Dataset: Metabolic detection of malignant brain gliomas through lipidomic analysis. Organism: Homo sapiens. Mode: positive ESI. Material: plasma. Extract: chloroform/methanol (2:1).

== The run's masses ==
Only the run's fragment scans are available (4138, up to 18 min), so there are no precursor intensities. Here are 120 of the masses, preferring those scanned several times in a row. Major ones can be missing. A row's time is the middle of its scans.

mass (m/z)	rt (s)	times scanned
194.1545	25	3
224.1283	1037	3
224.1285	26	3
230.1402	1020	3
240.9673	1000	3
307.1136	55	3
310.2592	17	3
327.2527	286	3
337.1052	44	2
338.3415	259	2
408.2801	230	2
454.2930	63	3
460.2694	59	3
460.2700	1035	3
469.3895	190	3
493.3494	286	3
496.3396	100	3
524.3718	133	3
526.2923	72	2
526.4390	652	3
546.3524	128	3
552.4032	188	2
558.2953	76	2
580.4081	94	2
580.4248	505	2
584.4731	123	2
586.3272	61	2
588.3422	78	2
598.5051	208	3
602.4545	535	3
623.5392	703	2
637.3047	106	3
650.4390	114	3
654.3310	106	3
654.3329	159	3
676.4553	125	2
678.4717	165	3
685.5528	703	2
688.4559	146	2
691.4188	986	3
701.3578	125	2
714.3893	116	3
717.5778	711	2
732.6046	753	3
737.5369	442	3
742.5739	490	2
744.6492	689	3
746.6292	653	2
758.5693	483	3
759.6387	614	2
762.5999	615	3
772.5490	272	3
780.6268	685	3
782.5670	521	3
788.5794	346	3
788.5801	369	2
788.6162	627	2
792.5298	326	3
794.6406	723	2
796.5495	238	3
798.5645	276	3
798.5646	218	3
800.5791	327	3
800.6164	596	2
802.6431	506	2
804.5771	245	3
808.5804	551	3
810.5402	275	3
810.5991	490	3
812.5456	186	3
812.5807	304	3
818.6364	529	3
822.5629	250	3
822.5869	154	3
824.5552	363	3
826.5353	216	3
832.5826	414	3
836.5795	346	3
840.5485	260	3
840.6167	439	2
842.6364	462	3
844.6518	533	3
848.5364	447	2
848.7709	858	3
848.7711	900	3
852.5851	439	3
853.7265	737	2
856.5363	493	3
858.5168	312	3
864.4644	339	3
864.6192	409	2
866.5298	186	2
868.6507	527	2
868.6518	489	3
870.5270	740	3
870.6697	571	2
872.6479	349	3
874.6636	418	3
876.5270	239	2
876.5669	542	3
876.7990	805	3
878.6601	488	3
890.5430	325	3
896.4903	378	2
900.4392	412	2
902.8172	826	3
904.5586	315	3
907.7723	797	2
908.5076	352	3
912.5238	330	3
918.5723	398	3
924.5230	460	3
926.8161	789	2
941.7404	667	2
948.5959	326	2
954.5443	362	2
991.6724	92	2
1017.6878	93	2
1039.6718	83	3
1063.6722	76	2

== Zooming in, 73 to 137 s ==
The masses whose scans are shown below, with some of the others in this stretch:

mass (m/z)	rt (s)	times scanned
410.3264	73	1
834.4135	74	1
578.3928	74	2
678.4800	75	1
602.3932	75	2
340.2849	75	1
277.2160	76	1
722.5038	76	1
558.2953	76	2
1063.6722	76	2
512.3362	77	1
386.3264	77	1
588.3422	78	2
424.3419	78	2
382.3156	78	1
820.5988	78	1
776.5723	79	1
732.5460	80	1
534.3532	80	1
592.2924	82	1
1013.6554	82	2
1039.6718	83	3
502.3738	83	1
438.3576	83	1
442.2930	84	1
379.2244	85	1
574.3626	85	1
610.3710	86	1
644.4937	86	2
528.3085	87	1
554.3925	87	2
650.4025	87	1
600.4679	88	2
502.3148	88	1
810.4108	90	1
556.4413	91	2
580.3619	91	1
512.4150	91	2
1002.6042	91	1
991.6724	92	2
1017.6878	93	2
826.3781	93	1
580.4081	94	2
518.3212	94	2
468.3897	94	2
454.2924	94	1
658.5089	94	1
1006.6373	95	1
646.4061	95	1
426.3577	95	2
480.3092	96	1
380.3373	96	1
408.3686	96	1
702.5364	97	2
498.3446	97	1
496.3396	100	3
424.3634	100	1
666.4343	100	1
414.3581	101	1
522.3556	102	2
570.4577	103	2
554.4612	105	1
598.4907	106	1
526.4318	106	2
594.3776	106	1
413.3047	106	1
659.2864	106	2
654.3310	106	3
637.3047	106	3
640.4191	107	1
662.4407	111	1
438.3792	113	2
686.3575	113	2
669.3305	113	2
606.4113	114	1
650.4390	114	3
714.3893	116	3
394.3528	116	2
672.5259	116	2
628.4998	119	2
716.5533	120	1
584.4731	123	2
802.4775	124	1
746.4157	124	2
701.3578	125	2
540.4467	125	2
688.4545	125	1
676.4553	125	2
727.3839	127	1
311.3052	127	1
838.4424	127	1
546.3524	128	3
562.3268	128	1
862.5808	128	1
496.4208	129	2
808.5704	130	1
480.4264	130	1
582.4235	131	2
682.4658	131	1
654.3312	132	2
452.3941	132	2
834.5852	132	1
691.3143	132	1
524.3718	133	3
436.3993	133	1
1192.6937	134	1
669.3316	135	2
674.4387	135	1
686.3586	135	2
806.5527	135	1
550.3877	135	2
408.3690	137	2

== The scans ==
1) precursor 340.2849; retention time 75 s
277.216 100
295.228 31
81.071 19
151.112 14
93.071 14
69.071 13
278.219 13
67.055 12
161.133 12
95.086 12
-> C20H38NO3+; most likely C20H34O3 as [M+NH4]+. No structure assigned.
Peak assignments: 67.055 C5H7+; 69.071 C5H9+; 81.071 C6H9+; 93.071 C7H9+; 95.086 C7H11+; 151.112 C10H15O+ loss of C10H23NO2; 161.133 C12H17+; 277.216 C18H29O2+; 295.228 C18H31O3+ loss of C2H7N

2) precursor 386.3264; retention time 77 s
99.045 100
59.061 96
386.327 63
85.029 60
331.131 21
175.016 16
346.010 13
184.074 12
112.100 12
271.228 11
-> Lipid: CAR 15:0 (C22H43NO4, [M+H]+). Branching and the place of the chain on the backbone are not determined.
Peak assignments: 85.029 C4H5O2+; 99.045 C5H7O2+; 271.228 C16H31O3+ loss of C6H13NO; 386.327 precursor

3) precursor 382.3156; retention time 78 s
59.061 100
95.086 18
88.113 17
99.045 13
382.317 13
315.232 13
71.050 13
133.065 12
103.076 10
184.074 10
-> Small ions: 103.076 C5H11O2+, 95.086 C7H11+, 88.113 C5H14N+, 71.050 C4H7O+, 59.061 C2H7N2+. Formula: undetermined. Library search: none.

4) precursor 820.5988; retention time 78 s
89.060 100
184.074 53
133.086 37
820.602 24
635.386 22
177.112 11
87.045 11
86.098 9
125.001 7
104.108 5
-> Small ions: 104.108 C5H14NO+, 89.060 C4H9O2+, 87.045 C4H7O2+, 86.098 C5H12N+. Commonly read as 89.060 (polyethylene glycol unit), though other structures fit. Formula: undetermined. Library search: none.

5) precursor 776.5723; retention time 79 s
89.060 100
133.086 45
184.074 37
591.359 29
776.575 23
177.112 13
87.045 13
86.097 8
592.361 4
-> Small ions: 89.060 C4H9O2+, 87.045 C4H7O2+, 86.097 C5H12N+. Commonly read as 89.060 (polyethylene glycol unit), though other structures fit. Formula: undetermined. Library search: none.

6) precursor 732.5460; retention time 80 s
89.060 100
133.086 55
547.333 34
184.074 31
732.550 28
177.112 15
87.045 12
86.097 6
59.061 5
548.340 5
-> Small ions: 89.060 C4H9O2+, 87.045 C4H7O2+, 86.097 C5H12N+, 59.061 C2H7N2+. Commonly read as 89.060 (polyethylene glycol unit), though other structures fit. Formula: undetermined. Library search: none.

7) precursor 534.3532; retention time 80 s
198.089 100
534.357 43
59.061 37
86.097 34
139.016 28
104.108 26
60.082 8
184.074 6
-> Ion formula probably C27H53NO7P+.
Peak assignments: 60.082 C3H10N+; 86.097 C5H12N+; 104.108 C5H14NO+; 139.016 C3H8O4P+; 198.089 C6H17NO4P+; 534.357 precursor
Structure candidates for C27H53NO7P [M]+, most likely first: 10% CCCCCC=CCC=CCCCCCCCC(=O)OCC(O)COP(=O)(OC)OCC[N+](C)(C)C (in silico); 3% CCCCCC=CCC=CCCCCCCCC(=O)OC(CO)COP(=O)(OC)OCC[N+](C)(C)C (in silico); 87% other

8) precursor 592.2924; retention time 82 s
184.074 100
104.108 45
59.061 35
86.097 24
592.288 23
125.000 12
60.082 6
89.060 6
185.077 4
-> Small ions: 104.108 C5H14NO+, 89.060 C4H9O2+, 86.097 C5H12N+, 60.082 C3H10N+, 59.061 C2H7N2+. Commonly read as 104.108 (choline), though other structures fit. Formula: undetermined. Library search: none.

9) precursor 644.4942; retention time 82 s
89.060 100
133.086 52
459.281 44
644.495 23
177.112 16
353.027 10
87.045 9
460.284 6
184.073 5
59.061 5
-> C32H70NO11+; most likely C32H66O11 as [M+NH4]+. No structure assigned. Likely class: Organooxygen compounds.
Peak assignments: 87.045 C4H7O2+; 89.060 C4H9O2+; 133.086 C6H13O3+; 177.112 C8H17O4+; 459.281 C20H43O11+ loss of C12H27N; 644.495 precursor
Structure candidates for C32H66O11 [M+NH4]+, most likely first: 37% CCCCCCCCCCCCOCCOCCOCCOCCOCCOCCOCCOCCOCCOCCO; 6% CC(C)CC(C)CC(CC(C)C)OCCOCCOCCOCCOCCOCCOCCOCCOCCOCCO; 4% CCCCCCCCCCC(C)OCCOCCOCCOCCOCCOCCOCCOCCOCCOCCO (in silico); 53% other

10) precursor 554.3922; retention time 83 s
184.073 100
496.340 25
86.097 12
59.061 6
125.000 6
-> C26H57N3O7P+; most likely C26H53N2O7P as [M+NH4]+. No structure assigned.
Peak assignments: 59.061 C2H7N2+; 86.097 C5H12N+; 125.000 C2H6O4P+; 496.340 C24H51NO7P+ loss of C2H6N2

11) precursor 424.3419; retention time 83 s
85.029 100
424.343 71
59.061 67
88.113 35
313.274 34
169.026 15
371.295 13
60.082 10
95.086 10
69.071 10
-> Ion formula C25H46NO4+; adduct and structure open. Likely class: Fatty Acyls. A better scan would help confirm this.
Peak assignments: 60.082 C3H10N+; 69.071 C5H9+; 85.029 C4H5O2+; 88.113 C5H14N+; 95.086 C7H11+; 313.274 C19H37O3+ loss of C6H9NO; 371.295 C25H39O2+ loss of 2 H2O + NH3; 424.343 precursor

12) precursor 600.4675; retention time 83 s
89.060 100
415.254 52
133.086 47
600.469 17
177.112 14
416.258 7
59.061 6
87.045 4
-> [M+NH4]+ of C30H62O10; probably Polidocanol, CCCCCCCCCCCCOCCOCCOCCOCCOCCOCCOCCOCCOCCO or a near isomer. Likely class: Organooxygen compounds.
Peak assignments: 87.045 C4H7O2+; 89.060 C4H9O2+; 133.086 C6H13O3+; 177.112 C8H17O4+; 415.254 C18H39O10+ loss of C12H27N; 600.469 precursor

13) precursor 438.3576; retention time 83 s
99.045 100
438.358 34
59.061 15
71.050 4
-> [M]+ of C26H48NO4; a weak lead is CCCCCC=CCC=CCCCCCCCC(=O)OC(CC[N+](C)(C)C)CC(=O)O or something close to it.
Peak assignments: 71.050 C4H7O+; 99.045 C5H7O2+; 438.358 precursor

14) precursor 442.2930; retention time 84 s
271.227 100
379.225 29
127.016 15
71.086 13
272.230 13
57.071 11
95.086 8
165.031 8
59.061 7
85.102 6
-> C20H45NO7P+; most likely C20H41O7P as [M+NH4]+. No structure assigned. Likely class: Glycerophospholipids.
Peak assignments: 57.071 C4H9+; 71.086 C5H11+; 85.102 C6H13+; 95.086 C7H11+; 127.016 C2H8O4P+; 165.031 C5H10O4P+; 271.227 C16H31O3+; 379.225 C18H36O6P+
Structure candidates for C20H41O7P [M+NH4]+, most likely first: 16% CCCCCCCCCCCCC(=O)OCC(O)COP(=O)(OCC)OCC (in silico); 84% other

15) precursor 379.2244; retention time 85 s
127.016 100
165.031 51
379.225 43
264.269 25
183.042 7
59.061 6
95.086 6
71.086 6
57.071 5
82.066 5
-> Ion formula probably C18H36O6P+. May be an in-source fragment.
Peak assignments: 57.071 C4H9+; 71.086 C5H11+; 95.086 C7H11+; 127.016 C2H8O4P+; 165.031 C5H10O4P+; 183.042 C5H12O5P+ loss of C13H24O; 379.225 precursor

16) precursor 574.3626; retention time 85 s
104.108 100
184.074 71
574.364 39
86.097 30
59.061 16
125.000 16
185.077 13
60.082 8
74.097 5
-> Small ions: 104.108 C5H14NO+, 86.097 C5H12N+, 60.082 C3H10N+, 59.061 C2H7N2+. Commonly read as 104.108 (choline), though other structures fit. Formula: undetermined. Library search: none.

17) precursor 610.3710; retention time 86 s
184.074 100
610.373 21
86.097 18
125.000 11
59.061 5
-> A weak lead: PC 21:1;O2, C29H56NO10P, [M+H]+.
Peak assignments: 86.097 C5H12N+; 125.000 C2H6O4P+; 610.373 precursor

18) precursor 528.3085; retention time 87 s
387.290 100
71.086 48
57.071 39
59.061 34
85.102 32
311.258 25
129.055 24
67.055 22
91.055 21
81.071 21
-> Ion formula probably C27H47NO7P+.
Peak assignments: 57.071 C4H9+; 67.055 C5H7+; 71.086 C5H11+; 81.071 C6H9+; 85.102 C6H13+; 91.055 C7H7+; 129.055 C6H9O3+; 311.258 C19H35O3+; 387.290 C25H39O3+ loss of C2H8NO4P

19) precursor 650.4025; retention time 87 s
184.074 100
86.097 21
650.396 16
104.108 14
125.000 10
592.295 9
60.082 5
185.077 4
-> Lipid PC 24:2;O2 (C32H61NO10P, [M]+); chains and positions are not fixed.
Peak assignments: 60.082 C3H10N+; 86.097 C5H12N+; 104.108 C5H14NO+; 125.000 C2H6O4P+

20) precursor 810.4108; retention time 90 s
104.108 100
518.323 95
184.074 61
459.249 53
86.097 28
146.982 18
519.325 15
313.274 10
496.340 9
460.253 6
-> Small ions: 104.108 C5H14NO+, 86.097 C5H12N+. Commonly read as 104.108 (choline), though other structures fit. Formula: undetermined. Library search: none.

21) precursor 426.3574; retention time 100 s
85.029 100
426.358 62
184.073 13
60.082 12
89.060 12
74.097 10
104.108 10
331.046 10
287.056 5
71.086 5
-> [M+H]+ of CAR 18:1, C25H47NO4 (rule-based lipid annotation).
Peak assignments: 60.082 C3H10N+; 71.086 C5H11+; 74.097 C4H12N+; 85.029 C4H5O2+; 104.108 C5H14NO+; 426.358 precursor

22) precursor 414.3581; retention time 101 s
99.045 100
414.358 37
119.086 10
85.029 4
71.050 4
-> Ion formula C24H48NO4+; adduct and structure open.
Peak assignments: 71.050 C4H7O+; 85.029 C4H5O2+; 99.045 C5H7O2+; 119.086 C9H11+; 414.358 precursor

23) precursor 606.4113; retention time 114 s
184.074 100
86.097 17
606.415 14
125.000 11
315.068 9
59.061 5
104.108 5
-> C31H61NO8P+; most likely C31H60NO8P as [M+H]+. No structure assigned. Likely class: Glycerophospholipids.
Peak assignments: 86.097 C5H12N+; 104.108 C5H14NO+; 125.000 C2H6O4P+; 606.415 precursor

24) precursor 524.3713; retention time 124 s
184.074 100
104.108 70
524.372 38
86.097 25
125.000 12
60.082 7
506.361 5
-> LPC 18:0, C26H54NO7P, [M+H]+; lysophosphatidylcholine by its class-specific fragments. The spectrum gives chain length, not branching or attachment site.
Peak assignments: 60.082 C3H10N+; 86.097 C5H12N+; 104.108 C5H14NO+; 125.000 C2H6O4P+; 506.361 C26H53NO6P+ loss of H2O; 524.372 precursor

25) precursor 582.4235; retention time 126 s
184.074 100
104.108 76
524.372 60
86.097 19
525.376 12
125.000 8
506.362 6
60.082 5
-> Small ions: 104.108 C5H14NO+, 86.097 C5H12N+, 60.082 C3H10N+. Commonly read as 104.108 (choline), though other structures fit. Formula: undetermined. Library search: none.

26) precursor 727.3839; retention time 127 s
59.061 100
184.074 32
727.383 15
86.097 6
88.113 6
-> Ion formula probably C36H61N2O9P2+. This ion alone may not settle the call.
Peak assignments: 59.061 C2H7N2+; 86.097 C5H12N+; 88.113 C5H14N+; 727.383 precursor

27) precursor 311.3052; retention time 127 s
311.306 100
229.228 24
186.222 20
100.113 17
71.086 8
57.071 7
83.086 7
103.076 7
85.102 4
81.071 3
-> [M+H]+ of C19H38N2O; probably 1-cyclohexyl-3-dodecylurea, CCCCCCCCCCCCNC(=O)NC1CCCCC1 or a near isomer.
Peak assignments: 57.071 C4H9+; 71.086 C5H11+; 81.071 C6H9+; 83.086 C6H11+; 85.102 C6H13+; 100.113 C6H14N+; 186.222 C12H28N+ loss of C7H11NO; 229.228 C13H29N2O+ loss of C6H10; 311.306 precursor

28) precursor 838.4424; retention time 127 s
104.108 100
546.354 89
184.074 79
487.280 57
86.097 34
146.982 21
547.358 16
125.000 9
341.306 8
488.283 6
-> Small ions: 104.108 C5H14NO+, 86.097 C5H12N+. Commonly read as 104.108 (choline), though other structures fit. Formula: undetermined. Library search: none.

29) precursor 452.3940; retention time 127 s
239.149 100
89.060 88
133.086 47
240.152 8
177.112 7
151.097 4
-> [M+NH4]+ of C24H50O6; probably CCCCCCCCCCCCCCOCCOCCOCCOCCOCCO or a near isomer. Likely class: Organooxygen compounds.
Peak assignments: 151.097 C6H15O4+; 239.149 C10H23O6+

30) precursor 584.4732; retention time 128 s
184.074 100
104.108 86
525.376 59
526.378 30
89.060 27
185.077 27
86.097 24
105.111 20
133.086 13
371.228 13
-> Small ions: 104.108 C5H14NO+, 89.060 C4H9O2+, 86.097 C5H12N+. Commonly read as 104.108 (choline), 89.060 (polyethylene glycol unit), though other structures fit. Formula: undetermined. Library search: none.

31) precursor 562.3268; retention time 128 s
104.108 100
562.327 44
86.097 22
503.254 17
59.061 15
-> Elutes with scan 24, and the two masses fit one molecule, C26H54NO7P, as [M+H]+ there and [M+K]+ here. A weak lead: LPC 18:0, C26H54NO7P, [M+K]+.
Peak assignments: 86.097 C5H12N+; 104.108 C5H14NO+; 503.254 C23H45KO7P+ loss of C3H9N; 562.327 precursor

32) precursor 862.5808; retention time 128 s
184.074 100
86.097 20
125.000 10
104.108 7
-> Small ions: 104.108 C5H14NO+, 86.097 C5H12N+. Formula: undetermined. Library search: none.

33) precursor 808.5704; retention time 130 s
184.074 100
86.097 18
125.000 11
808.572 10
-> [M+H]+ of C42H82NO11P; a weak lead is CCCCCCCCCCCCCCCC(=O)OCC(COP(=O)([O-])OCC[N+](C)(C)C)OC(=O)CCCCCCCC1OOC(CCCCCCCC)O1 or something close to it.
Peak assignments: 86.097 C5H12N+; 125.000 C2H6O4P+; 808.572 precursor
Structure candidates for C42H82NO11P [M+H]+, most likely first: 27% CCCCCCCCCCCCCCCC(=O)OCC(COP(=O)([O-])OCC[N+](C)(C)C)OC(=O)CCCCCCCC1OOC(CCCCCCCC)O1; 73% other

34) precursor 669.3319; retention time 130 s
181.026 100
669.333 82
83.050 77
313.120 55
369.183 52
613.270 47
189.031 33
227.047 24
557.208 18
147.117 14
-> C34H55O9P2+; most likely C34H54O9P2 as [M+H]+. No structure assigned.
Peak assignments: 83.050 C5H7O+; 147.117 C11H15+; 181.026 C5H10O5P+; 189.031 C7H10O4P+; 227.047 C10H12O4P+; 313.120 C15H22O5P+; 369.183 C19H30O5P+; 557.208 C26H39O9P2+ loss of C8H16; 613.270 C30H47O9P2+ loss of C4H8; 669.333 precursor
Structure candidates for C34H54O9P2 [M+H]+, most likely first: 19% COP(=O)(OCC1(CO)COP(=O)(Oc2ccc(C(C)(C)C)cc2C(C)(C)C)OC1)Oc1ccc(C(C)(C)C)cc1C(C)(C)C (in silico); 81% other

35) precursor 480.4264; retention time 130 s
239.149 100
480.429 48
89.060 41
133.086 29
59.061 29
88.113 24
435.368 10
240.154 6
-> Ion formula probably C26H58NO6+.
Peak assignments: 239.149 C10H23O6+; 435.368 C24H51O6+ loss of C2H7N; 480.429 precursor

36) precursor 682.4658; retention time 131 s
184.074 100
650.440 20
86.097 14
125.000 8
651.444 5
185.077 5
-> Neutral losses: CH4O to 650.440. Small ions: 86.097 C5H12N+. Formula: undetermined. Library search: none.

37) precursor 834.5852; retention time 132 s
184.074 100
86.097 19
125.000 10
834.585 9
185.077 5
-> A weak lead: PC 36:2;O3, C44H84NO11P, [M+H]+.
Peak assignments: 86.097 C5H12N+; 125.000 C2H6O4P+; 834.585 precursor

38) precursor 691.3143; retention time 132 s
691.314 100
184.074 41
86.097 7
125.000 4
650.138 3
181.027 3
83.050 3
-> Appears at about the same time as scan 34, and the two masses fit one molecule, C34H54O9P2, as [M+H]+ there and [M+Na]+ here. Going by this scan only: Small ions: 86.097 C5H12N+, 83.050 C5H7O+. Formula: undetermined. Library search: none.

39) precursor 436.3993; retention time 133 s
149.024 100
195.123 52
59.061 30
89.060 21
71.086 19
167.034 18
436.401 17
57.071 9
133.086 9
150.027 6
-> Ion formula probably C24H54NO5+.

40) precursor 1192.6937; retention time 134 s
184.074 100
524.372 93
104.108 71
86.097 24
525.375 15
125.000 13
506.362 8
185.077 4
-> Small ions: 104.108 C5H14NO+, 86.097 C5H12N+. Commonly read as 104.108 (choline), though other structures fit. Formula: undetermined. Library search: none.

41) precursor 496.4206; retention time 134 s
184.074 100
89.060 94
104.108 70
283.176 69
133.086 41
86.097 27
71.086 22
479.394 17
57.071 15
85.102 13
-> Neutral losses: NH3 to 479.394. Small ions: 104.108 C5H14NO+, 89.060 C4H9O2+, 86.097 C5H12N+, 85.102 C6H13+, 71.086 C5H11+, 57.071 C4H9+. Commonly read as 104.108 (choline), 89.060 (polyethylene glycol unit), though other structures fit. Formula: undetermined. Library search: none.

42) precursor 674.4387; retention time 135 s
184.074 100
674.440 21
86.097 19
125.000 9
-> Ion formula probably C35H65NO9P+.
Peak assignments: 86.097 C5H12N+; 125.000 C2H6O4P+; 674.440 precursor

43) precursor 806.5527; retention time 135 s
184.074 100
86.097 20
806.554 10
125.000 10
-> Ion formula C42H81NO11P+; adduct and structure open.
Peak assignments: 86.097 C5H12N+; 125.000 C2H6O4P+; 806.554 precursor

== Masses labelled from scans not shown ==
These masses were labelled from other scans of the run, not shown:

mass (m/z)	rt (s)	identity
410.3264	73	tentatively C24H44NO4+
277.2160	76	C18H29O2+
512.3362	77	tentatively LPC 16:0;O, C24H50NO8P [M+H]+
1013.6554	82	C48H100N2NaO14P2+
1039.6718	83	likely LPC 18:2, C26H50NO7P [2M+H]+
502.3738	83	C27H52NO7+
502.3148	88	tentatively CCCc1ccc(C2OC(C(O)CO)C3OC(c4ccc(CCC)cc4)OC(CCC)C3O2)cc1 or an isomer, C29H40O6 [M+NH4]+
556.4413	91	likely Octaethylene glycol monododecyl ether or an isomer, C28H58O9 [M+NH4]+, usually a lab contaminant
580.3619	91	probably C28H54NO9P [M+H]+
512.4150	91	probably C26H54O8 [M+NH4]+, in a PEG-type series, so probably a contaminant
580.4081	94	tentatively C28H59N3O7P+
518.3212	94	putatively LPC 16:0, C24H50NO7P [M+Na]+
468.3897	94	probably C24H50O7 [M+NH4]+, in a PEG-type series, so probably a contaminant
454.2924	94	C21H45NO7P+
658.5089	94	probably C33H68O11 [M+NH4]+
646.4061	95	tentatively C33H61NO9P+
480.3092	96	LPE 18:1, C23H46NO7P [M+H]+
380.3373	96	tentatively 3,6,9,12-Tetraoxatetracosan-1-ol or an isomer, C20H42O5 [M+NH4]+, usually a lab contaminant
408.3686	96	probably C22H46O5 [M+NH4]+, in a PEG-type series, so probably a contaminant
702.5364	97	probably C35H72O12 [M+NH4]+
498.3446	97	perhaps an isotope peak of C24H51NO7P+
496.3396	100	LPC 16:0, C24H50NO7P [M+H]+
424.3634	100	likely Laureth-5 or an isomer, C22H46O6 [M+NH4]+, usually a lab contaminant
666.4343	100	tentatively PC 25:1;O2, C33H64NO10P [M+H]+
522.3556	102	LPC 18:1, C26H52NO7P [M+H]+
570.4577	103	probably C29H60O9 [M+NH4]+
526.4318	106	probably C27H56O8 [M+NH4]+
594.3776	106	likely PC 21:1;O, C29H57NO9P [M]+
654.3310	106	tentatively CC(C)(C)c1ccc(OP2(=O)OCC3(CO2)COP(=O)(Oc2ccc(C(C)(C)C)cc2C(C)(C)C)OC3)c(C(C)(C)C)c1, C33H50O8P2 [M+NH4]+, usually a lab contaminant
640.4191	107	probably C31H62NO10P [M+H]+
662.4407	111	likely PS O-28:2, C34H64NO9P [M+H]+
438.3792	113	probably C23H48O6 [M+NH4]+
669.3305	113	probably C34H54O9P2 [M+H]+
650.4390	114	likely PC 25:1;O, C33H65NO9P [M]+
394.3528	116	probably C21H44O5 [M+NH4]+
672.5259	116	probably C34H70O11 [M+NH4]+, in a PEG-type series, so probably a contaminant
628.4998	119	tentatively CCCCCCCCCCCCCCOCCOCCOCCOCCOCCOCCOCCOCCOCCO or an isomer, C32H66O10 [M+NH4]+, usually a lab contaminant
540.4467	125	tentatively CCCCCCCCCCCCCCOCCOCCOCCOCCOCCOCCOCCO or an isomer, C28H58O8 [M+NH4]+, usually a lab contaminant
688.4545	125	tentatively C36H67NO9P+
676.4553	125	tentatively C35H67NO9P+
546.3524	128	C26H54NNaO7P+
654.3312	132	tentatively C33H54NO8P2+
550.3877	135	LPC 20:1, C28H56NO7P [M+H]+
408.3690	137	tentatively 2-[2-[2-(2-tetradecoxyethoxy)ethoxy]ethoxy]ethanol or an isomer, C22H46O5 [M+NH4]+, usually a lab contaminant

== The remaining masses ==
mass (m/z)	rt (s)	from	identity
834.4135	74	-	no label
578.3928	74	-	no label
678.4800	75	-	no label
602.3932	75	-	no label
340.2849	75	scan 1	probably C20H34O3 [M+NH4]+
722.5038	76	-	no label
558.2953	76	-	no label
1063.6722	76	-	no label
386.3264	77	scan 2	CAR 15:0, C22H43NO4 [M+H]+
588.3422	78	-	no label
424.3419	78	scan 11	probably C25H46NO4+
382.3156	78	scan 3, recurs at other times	no label (perhaps background, or a peak's tail)
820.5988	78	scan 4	no label
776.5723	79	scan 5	no label
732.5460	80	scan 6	no label
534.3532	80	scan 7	tentatively C27H53NO7P+
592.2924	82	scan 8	no label
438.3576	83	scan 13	tentatively CCCCCC=CCC=CCCCCCCCC(=O)OC(CC[N+](C)(C)C)CC(=O)O or an isomer, C26H48NO4 [M]+
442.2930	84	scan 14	probably C20H41O7P [M+NH4]+
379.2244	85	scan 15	tentatively C18H36O6P+
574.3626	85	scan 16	no label
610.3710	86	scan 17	tentatively PC 21:1;O2, C29H56NO10P [M+H]+
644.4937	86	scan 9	probably C32H66O11 [M+NH4]+, in a PEG-type series, so probably a contaminant
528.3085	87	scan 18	tentatively C27H47NO7P+
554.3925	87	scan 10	probably C26H53N2O7P [M+NH4]+
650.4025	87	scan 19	PC 24:2;O2, C32H61NO10P [M]+
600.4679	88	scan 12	likely Polidocanol or an isomer, C30H62O10 [M+NH4]+, usually a lab contaminant
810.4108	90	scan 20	no label
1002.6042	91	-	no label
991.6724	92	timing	probably [2M+H]+ of the molecule that gives 518.3212 (putatively LPC 16:0)
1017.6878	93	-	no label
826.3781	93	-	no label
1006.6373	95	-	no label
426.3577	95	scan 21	CAR 18:1, C25H47NO4 [M+H]+
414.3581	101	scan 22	C24H48NO4+
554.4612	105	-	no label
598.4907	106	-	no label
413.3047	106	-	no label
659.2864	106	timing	probably [M+Na]+ of the molecule that gives 654.3310 (C33H50O8P2), usually a lab contaminant
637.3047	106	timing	probably [M+H]+ of the molecule that gives 654.3310 (C33H50O8P2), usually a lab contaminant
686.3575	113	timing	probably [M+NH4]+ of the molecule that gives 669.3305 (C34H54O9P2)
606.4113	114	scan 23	probably C31H60NO8P [M+H]+
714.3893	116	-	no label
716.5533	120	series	probably an ethoxylated polymer, one of a series with steps of C2H4O
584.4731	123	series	probably an ethoxylated polymer, one of a series with steps of C2H4O
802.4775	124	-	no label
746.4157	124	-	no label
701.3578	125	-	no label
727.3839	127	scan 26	tentatively C36H61N2O9P2+
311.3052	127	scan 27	likely 1-cyclohexyl-3-dodecylurea or an isomer, C19H38N2O [M+H]+, usually a lab contaminant
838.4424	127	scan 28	no label
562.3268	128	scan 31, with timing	probably [M+K]+ of the molecule that gives 524.3718 (LPC 18:0)
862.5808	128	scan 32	no label
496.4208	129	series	probably an ethoxylated polymer, one of a series with steps of C2H4O
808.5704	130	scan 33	tentatively CCCCCCCCCCCCCCCC(=O)OCC(COP(=O)([O-])OCC[N+](C)(C)C)OC(=O)CCCCCCCC1OOC(CCCCCCCC)O1 or an isomer, C42H82NO11P [M+H]+
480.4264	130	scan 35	tentatively C26H58NO6+
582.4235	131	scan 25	no label
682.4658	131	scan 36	no label
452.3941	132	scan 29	likely CCCCCCCCCCCCCCOCCOCCOCCOCCOCCO or an isomer, C24H50O6 [M+NH4]+, usually a lab contaminant
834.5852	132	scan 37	tentatively PC 36:2;O3, C44H84NO11P [M+H]+
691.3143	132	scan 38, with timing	probably [M+Na]+ of the molecule that gives 669.3316 (C34H54O9P2)
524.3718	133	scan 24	LPC 18:0, C26H54NO7P [M+H]+
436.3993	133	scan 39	tentatively C24H54NO5+
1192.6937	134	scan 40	no label
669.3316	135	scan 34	probably C34H54O9P2 [M+H]+
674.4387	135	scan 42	tentatively C35H65NO9P+
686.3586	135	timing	probably [M+NH4]+ of the molecule that gives 669.3316 (C34H54O9P2)
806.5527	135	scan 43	C42H81NO11P+

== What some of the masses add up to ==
- At 94 s, 2 masses probably come from one molecule, putatively LPC 16:0 (C24H50NO7P): 518.3212 [M+Na]+ and 991.6724 [2M+H]+.
- At 106 s, 3 masses probably come from one molecule, tentatively CC(C)(C)c1ccc(OP2(=O)OCC3(CO2)COP(=O)(Oc2ccc(C(C)(C)C)cc2C(C)(C)C)OC3)c(C(C)(C)C)c1 (C33H50O8P2), usually a lab contaminant: 654.3310 [M+NH4]+, 637.3047 [M+H]+ and 659.2864 [M+Na]+.
- At 113 s, 2 masses probably come from one molecule, C34H54O9P2: 669.3305 [M+H]+ and 686.3575 [M+NH4]+.
- At 133 s, 2 masses probably come from one molecule, LPC 18:0 (C26H54NO7P): 524.3718 [M+H]+ and 562.3268 [M+K]+.
- At 135 s, 3 masses probably come from one molecule, C34H54O9P2: 669.3316 [M+H]+, 691.3143 [M+Na]+ and 686.3586 [M+NH4]+.